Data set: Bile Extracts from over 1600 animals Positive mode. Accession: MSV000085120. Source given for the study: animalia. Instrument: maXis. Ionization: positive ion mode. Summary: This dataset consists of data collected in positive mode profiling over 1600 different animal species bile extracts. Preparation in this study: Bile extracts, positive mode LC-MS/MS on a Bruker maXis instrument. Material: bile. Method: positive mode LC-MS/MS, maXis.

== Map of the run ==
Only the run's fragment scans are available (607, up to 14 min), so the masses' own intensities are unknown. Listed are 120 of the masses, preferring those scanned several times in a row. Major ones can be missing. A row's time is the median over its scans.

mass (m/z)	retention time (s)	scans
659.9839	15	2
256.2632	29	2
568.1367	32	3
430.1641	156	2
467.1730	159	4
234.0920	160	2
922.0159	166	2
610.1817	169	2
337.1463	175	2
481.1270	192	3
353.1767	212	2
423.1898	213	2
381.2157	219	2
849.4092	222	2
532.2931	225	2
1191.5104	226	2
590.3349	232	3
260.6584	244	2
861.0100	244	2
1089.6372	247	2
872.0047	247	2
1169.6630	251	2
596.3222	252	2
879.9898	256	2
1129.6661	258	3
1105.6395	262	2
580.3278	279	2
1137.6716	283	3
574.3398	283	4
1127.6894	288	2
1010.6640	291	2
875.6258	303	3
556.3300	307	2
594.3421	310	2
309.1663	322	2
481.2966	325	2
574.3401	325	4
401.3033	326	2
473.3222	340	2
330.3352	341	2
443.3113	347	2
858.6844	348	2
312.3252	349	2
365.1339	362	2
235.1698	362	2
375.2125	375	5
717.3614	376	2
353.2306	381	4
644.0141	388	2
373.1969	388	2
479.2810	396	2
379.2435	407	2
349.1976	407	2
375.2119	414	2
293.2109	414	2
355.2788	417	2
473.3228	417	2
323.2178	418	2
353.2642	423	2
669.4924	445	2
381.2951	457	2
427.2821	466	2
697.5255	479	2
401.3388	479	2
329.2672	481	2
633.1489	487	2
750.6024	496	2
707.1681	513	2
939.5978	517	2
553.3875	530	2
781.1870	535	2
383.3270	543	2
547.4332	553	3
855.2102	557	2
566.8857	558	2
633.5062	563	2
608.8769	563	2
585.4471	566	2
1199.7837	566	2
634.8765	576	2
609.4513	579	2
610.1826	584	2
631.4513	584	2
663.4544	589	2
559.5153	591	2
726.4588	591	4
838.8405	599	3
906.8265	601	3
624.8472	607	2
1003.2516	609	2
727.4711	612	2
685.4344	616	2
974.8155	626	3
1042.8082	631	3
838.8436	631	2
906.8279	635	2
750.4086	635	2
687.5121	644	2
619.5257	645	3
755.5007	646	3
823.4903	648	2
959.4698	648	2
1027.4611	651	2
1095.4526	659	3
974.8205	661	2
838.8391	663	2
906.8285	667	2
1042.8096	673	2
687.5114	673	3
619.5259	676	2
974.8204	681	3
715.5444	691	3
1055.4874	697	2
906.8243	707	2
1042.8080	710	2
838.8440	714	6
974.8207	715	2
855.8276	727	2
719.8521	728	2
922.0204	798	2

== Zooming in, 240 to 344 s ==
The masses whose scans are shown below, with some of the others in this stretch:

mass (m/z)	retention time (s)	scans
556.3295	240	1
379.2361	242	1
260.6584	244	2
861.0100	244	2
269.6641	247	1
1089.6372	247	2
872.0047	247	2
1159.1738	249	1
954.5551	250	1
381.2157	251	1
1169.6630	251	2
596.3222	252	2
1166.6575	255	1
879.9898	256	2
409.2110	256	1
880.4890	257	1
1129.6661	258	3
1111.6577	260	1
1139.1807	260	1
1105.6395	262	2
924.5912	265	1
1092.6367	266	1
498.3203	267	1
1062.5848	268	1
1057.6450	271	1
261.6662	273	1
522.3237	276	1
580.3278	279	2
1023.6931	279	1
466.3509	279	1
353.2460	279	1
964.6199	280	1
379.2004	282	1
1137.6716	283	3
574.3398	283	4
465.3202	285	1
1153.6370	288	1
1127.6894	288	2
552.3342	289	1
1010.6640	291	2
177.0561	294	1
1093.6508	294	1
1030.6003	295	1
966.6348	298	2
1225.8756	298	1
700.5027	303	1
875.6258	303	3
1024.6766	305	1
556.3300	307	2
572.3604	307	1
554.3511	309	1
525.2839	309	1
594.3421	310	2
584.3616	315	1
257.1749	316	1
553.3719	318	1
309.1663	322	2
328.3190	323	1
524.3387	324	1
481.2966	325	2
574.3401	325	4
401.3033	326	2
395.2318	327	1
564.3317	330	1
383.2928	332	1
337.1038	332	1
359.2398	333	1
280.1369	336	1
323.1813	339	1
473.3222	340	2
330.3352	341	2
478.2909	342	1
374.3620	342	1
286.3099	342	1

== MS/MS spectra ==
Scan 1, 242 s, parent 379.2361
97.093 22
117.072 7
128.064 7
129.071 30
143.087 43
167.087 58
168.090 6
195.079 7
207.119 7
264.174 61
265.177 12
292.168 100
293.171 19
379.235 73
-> Neutral formula C24H30N2O2 ([M+H]+); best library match doxapram, SMILES CCN1CC(CCN2CCOCC2)C(c2ccccc2)(c2ccccc2)C1=O.
Assigned peaks:
  379.235 C24H31N2O2+ precursor
  264.174 C19H22N+
  207.119 C16H15+
  167.087 C13H11+
  143.087 C11H11+
  129.071 C10H9+

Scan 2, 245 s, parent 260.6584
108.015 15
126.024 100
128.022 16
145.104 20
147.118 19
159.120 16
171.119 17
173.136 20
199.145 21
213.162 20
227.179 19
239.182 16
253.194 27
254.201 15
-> No annotation.

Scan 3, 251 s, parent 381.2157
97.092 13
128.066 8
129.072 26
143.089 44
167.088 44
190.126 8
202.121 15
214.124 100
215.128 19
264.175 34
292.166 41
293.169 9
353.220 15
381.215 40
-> Ion formula C23H29N2O3+; adduct and structure open.

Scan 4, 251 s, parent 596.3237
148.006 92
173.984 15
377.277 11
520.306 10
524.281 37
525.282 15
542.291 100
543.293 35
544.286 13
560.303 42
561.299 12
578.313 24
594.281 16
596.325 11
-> Level 3: C29H51NO8S | [M+Na]+ | CC(CCC(O)C(C)C(=O)NCCS(=O)(=O)O)C1CCC2C3C(O)CC4CC(O)CCC4(C)C3CC(O)C12C or isomer.
Assigned peaks:
  596.325 C29H51NNaO8S+ precursor
  578.313 C29H49NNaO7S+ (loss of H2O)
  173.984 C3H5NNaO4S+
  148.006 C4H6NO3S+

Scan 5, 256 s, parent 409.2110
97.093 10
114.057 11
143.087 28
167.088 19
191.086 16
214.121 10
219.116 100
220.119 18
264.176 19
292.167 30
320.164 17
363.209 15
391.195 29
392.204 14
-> Mass differences fit CH2O2 to 363.209. By mass alone: 143.087 C11H11+.

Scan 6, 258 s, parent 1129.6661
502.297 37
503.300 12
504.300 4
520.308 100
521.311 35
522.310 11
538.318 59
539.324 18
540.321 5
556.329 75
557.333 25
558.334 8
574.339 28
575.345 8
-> Ion formula C52H104N2NaO18P2+; adduct and structure open. This ion alone may not settle the call. Some main peaks are unassigned, so the spectrum may be mixed.

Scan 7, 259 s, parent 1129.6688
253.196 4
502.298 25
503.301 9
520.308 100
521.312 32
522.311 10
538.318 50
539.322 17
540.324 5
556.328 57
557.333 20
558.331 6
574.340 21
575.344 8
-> Tentative composition C52H104N2NaO18P2+. This ion alone may not settle the call. Some main peaks are unassigned, so the spectrum may be mixed.

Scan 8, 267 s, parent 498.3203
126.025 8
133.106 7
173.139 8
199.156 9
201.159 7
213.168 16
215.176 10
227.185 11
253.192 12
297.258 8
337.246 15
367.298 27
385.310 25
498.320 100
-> By mass alone: 173.139 C7H17N4O+.

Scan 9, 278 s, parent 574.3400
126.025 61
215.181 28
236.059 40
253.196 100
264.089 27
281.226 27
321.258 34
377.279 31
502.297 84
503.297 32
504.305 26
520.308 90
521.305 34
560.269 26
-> Ion formula C29H52NO8S+; adduct and structure open. (p = 1.00).
Assigned peaks:
  502.297 C26H46O7S+•
  281.226 C21H29+
  264.089 C13H14NO5+
  253.196 C19H25+
  236.059 C8H14NO5S+
  215.181 C16H23+

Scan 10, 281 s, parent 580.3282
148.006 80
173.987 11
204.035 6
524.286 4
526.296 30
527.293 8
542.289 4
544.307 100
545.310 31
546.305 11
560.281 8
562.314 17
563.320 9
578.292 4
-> C29H51NNaO7S+; most likely C29H51NO7S as [M+Na]+. No structure assigned. This scan alone may not settle the call. (p = 0.75).
Assigned peaks:
  204.035 C7H10NO4S+
  173.987 C5H4NO4S+

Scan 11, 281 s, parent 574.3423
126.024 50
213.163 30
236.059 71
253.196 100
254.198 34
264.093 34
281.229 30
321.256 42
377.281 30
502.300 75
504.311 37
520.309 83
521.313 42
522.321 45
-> C29H51NO8S, [M+H]+: CC(CCC(O)C(C)C(=O)NCCS(=O)(=O)O)C1CCC2C3C(O)CC4CC(O)CCC4(C)C3CC(O)C12C or an isomer (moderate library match).
Assigned peaks:
  520.309 C29H46NO5S+ (loss of 3 H2O)
  502.300 C29H44NO4S+
  253.196 C19H25+
  236.059 C8H14NO5S+

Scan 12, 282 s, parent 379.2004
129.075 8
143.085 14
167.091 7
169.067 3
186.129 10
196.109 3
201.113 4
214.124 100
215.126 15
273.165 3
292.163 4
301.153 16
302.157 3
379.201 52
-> C23H27N2O3+; most likely C23H26N2O3 as [M+H]+. No structure assigned. (p = 0.79).
Assigned peaks:
  379.201 C23H27N2O3+ precursor
  214.124 C14H16NO+
  186.129 C13H16N+

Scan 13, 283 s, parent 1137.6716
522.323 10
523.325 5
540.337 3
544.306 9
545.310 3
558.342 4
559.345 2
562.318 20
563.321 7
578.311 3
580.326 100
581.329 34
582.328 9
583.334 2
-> Comes out with scan 10, and together they fit one molecule, C29H51NO7S, as [M+Na]+ there and [2M+Na]+ here. So this ion is probably C58H102N2NaO14S2+.

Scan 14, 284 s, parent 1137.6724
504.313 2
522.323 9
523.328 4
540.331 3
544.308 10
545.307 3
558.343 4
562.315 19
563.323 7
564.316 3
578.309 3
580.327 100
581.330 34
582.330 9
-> Comes out with scan 10, and together they fit one molecule, C29H51NO7S, as [M+Na]+ there and [2M+Na]+ here. So this ion is probably C58H102N2NaO14S2+.

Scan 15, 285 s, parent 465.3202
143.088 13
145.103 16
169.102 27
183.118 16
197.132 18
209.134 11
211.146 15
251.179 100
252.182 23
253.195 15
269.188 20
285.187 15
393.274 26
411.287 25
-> Ion formula C27H45O6+; adduct and structure open. (p = 0.94).
Assigned peaks:
  253.195 C19H25+
  251.179 C19H23+
  209.134 C16H17+
  183.118 C14H15+
  169.102 C13H13+

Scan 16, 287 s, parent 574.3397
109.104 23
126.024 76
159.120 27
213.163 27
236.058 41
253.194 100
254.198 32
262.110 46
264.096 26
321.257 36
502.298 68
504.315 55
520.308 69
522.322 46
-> Ion formula C29H52NO8S+; adduct and structure open. This scan alone may not settle the call.

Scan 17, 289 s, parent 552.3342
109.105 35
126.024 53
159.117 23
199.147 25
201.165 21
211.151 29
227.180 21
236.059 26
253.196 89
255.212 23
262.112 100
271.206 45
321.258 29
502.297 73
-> Ion formula C30H50NO6S+; adduct and structure open. (p = 0.94).
Assigned peaks:
  321.258 C24H33+
  271.206 C19H27O+
  262.112 C11H20NO4S+
  255.212 C19H27+
  253.196 C19H25+
  236.059 C8H14NO5S+
  227.180 C17H23+
  201.165 C15H21+
  159.117 C12H15+

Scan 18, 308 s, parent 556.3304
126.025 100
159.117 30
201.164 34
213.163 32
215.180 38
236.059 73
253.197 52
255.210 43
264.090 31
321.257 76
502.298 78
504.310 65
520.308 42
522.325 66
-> Ion formula C29H50NO7S+; adduct and structure open. This scan alone may not settle the call.

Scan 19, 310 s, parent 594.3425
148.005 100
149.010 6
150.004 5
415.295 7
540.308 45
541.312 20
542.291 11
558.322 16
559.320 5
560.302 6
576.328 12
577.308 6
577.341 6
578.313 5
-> C30H53NNaO7S+; most likely C30H53NO7S as [M+Na]+. No structure assigned. (p = 0.92).
Chance of each structure for C30H53NO7S [M+Na]+:
  CC(CCC(C)C1CCC2C3C(O)CC4CC(O)CCC4(C)C3CC(O)C12C)C(C)C(=O)NCCS(=O)(=O)O (in silico): 0.11
  CCC1C2CC(O)CCC2(C)C2CC(O)C3(C)C(C(C)CC(C)C(=O)NCCS(=O)(=O)O)CCC3C2C1(C)O: 0.05
  CC(C)C(CCC(C)C1CCC2C3C(O)CC4CC(O)CCC4(C)C3CC(O)C12C)C(=O)NCCS(=O)(=O)O (in silico): 0.03
  none of these: 0.81
Assigned peaks:
  578.313 C29H49NNaO7S+ (loss of CH4)
  150.004 C3H4NO6+
  148.005 C2H7NNaO3S+

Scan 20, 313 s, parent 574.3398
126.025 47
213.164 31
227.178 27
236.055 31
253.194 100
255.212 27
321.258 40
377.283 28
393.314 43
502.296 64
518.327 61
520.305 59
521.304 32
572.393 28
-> Ion formula C29H52NO8S+; adduct and structure open. This scan alone may not settle the call.

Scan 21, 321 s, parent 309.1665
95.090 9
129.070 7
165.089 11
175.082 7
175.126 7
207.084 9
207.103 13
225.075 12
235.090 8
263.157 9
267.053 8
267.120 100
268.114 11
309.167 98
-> Tentative composition C15H26NaO5+. (p = 0.64).
Assigned peaks:
  309.167 C15H26NaO5+ precursor
  267.120 C12H20NaO5+ (loss of C3H6)
  225.075 C9H14NaO5+ (loss of C6H12)
  207.103 C12H15O3+
  165.089 C8H14NaO2+
  129.070 C10H9+

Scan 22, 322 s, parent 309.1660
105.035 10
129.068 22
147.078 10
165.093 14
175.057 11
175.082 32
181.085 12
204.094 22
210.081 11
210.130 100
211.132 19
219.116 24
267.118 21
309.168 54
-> By mass alone: 165.093 C10H13O2+.

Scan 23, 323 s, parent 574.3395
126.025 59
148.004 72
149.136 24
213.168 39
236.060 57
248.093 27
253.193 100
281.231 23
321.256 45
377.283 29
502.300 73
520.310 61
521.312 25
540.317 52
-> Ion formula C29H52NO8S+; adduct and structure open. This scan alone may not settle the call. (p = 0.98).
Assigned peaks:
  540.317 C29H48O7S+•
  520.310 C29H46NO5S+ (loss of 3 H2O)
  502.300 C29H44NO4S+
  281.231 C18H33S+
  248.093 C13H14NO4+
  236.060 C8H14NO5S+
  213.168 C13H25S+

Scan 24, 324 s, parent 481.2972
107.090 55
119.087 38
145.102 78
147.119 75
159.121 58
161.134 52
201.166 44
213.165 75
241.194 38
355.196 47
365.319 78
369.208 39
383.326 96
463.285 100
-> Ion formula C27H45O5S+; adduct and structure open. This scan alone may not settle the call.

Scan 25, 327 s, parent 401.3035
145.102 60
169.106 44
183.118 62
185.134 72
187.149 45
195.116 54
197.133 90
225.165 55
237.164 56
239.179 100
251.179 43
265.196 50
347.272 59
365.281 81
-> Ion formula C26H41O3+; adduct and structure open.

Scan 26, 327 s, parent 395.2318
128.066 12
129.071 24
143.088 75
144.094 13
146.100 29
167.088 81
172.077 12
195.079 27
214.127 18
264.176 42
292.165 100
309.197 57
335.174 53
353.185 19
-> Ion formula C24H31N2O3+; adduct and structure open. Some main peaks are unassigned, so the spectrum may be mixed.

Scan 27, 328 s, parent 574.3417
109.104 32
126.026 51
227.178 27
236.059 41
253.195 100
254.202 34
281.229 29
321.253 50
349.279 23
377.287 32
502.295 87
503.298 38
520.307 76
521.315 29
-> [M+H]+ of C29H51NO8S; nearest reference CC(CCC(O)C(C)C(=O)NCCS(=O)(=O)O)C1CCC2C3C(O)CC4CC(O)CCC4(C)C3CC(O)C12C, or a close isomer.
Assigned peaks:
  521.315 C26H49O8S+ (loss of C3H3N)
  502.295 C26H46O7S+•
  281.229 C18H33S+
  253.195 C19H25+
  236.059 C8H14NO5S+

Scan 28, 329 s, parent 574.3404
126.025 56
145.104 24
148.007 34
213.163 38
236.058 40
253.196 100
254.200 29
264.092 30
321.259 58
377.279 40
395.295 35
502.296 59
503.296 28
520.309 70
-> [M+H]+ of C29H51NO8S; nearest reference CC(CCC(O)C(C)C(=O)NCCS(=O)(=O)O)C1CCC2C3C(O)CC4CC(O)CCC4(C)C3CC(O)C12C, or a close isomer.
Assigned peaks:
  503.296 C25H45NO7S+•
  502.296 C26H46O7S+•
  395.295 C27H39O2+
  264.092 C10H18NO5S+
  253.196 C19H25+
  236.058 C11H10NO5+
  145.104 C8H17S+

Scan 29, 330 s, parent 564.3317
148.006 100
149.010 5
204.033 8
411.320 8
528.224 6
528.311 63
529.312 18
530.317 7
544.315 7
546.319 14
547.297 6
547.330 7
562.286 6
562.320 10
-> C29H51NNaO6S+; most likely C29H51NO6S as [M+Na]+. No structure assigned.

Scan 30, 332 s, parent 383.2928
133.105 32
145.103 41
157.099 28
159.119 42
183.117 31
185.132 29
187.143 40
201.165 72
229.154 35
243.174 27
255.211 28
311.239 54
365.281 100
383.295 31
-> Tentative composition C26H39O2+. Some main peaks are unassigned, so the spectrum may be mixed.

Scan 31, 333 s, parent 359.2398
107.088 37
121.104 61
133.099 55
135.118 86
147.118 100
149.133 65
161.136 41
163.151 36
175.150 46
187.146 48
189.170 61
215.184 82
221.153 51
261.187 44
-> By mass alone: 149.133 C11H17+, 147.118 C11H15+, 135.118 C10H15+.

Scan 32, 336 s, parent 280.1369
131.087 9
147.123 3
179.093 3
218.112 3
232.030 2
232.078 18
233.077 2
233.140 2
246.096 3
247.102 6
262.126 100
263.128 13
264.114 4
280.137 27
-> Candidate ion formulas, none certain: C15H22NO2S+ 0.47. By mass alone: 131.087 C10H11+.

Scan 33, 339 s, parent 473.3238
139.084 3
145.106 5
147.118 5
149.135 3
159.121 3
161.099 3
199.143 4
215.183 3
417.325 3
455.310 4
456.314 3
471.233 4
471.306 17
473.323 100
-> Tentative composition C27H46NaO5+. This scan alone may not settle the call.

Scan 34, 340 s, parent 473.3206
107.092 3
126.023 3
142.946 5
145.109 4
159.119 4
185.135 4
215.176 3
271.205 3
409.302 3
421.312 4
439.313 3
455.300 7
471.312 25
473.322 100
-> No confident match or formula.

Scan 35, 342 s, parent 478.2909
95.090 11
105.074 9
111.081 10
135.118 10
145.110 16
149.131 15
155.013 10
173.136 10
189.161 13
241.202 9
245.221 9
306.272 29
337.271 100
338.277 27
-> Ion formula C23H45NO7P+; adduct and structure open.

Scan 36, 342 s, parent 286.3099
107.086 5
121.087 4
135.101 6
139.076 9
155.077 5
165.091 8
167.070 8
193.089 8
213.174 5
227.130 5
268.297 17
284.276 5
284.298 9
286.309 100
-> Unknown.

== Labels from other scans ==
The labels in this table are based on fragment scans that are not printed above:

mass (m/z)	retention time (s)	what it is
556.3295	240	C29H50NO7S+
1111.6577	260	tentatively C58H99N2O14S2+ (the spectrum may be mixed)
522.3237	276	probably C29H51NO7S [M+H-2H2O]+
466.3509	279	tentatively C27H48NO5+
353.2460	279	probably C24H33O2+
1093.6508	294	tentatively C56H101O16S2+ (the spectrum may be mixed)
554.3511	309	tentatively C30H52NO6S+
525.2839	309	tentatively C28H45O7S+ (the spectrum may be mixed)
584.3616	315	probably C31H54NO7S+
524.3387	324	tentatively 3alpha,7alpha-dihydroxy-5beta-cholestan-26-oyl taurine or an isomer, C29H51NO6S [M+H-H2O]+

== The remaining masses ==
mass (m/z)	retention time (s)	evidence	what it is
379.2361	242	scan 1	putatively doxapram, C24H30N2O2 [M+H]+
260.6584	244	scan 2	not assigned
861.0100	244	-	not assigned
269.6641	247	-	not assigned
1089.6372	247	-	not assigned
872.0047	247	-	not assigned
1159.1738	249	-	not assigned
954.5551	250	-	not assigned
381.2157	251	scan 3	probably C23H29N2O3+
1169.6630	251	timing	probably [2M+Na]+ of the molecule that gives 596.3222 (C29H51NO8S)
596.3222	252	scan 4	tentatively CC(CCC(O)C(C)C(=O)NCCS(=O)(=O)O)C1CCC2C3C(O)CC4CC(O)CCC4(C)C3CC(O)C12C or an isomer, C29H51NO8S [M+Na]+
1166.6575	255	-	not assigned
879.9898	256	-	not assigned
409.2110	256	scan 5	not assigned
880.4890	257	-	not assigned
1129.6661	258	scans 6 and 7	probably C52H104N2NaO18P2+ (the spectrum may be mixed)
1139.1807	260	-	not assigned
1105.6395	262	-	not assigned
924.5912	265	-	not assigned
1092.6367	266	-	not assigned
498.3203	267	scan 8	not assigned
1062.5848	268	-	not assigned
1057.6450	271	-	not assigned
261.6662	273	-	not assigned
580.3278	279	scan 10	probably C29H51NO7S [M+Na]+
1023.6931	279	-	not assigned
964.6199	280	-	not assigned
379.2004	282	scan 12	probably C23H26N2O3 [M+H]+
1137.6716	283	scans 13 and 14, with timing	probably [2M+Na]+ of the molecule that gives 580.3278 (C29H51NO7S)
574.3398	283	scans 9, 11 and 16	tentatively CC(CCC(O)C(C)C(=O)NCCS(=O)(=O)O)C1CCC2C3C(O)CC4CC(O)CCC4(C)C3CC(O)C12C or an isomer, C29H51NO8S [M+H]+
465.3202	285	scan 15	C27H45O6+
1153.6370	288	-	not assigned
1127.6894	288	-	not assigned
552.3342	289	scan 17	C30H50NO6S+
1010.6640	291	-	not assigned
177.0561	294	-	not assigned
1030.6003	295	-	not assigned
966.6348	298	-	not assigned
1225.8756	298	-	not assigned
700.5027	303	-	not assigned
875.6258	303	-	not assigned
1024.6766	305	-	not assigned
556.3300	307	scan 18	probably C29H50NO7S+
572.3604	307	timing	probably [M+H]+ of the molecule that gives 594.3421 (C30H53NO7S)
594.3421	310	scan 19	probably C30H53NO7S [M+Na]+
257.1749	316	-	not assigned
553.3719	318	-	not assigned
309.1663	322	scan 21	tentatively C15H26NaO5+
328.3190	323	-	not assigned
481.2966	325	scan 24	probably C27H45O5S+
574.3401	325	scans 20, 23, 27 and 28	tentatively CC(CCC(O)C(C)C(=O)NCCS(=O)(=O)O)C1CCC2C3C(O)CC4CC(O)CCC4(C)C3CC(O)C12C or an isomer, C29H51NO8S [M+H]+
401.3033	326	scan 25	probably C26H41O3+
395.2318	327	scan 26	probably C24H31N2O3+ (the spectrum may be mixed)
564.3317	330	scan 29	probably C29H51NO6S [M+Na]+
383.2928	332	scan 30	tentatively C26H39O2+ (the spectrum may be mixed)
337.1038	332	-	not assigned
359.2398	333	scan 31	not assigned
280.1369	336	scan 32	not assigned
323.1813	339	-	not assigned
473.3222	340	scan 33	tentatively C27H46NaO5+
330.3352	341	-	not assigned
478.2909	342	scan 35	probably C23H45NO7P+
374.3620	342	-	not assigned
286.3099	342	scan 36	not assigned

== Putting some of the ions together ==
- At 252 s, 2 masses probably come from one molecule, tentatively CC(CCC(O)C(C)C(=O)NCCS(=O)(=O)O)C1CCC2C3C(O)CC4CC(O)CCC4(C)C3CC(O)C12C or an isomer (C29H51NO8S): 596.3222 [M+Na]+ and 1169.6630 [2M+Na]+.
- At 279 s, 2 masses probably come from one molecule, C29H51NO7S: 580.3278 [M+Na]+ and 1137.6716 [2M+Na]+.
- At 310 s, 2 masses probably come from one molecule, C30H53NO7S: 594.3421 [M+Na]+ and 572.3604 [M+H]+.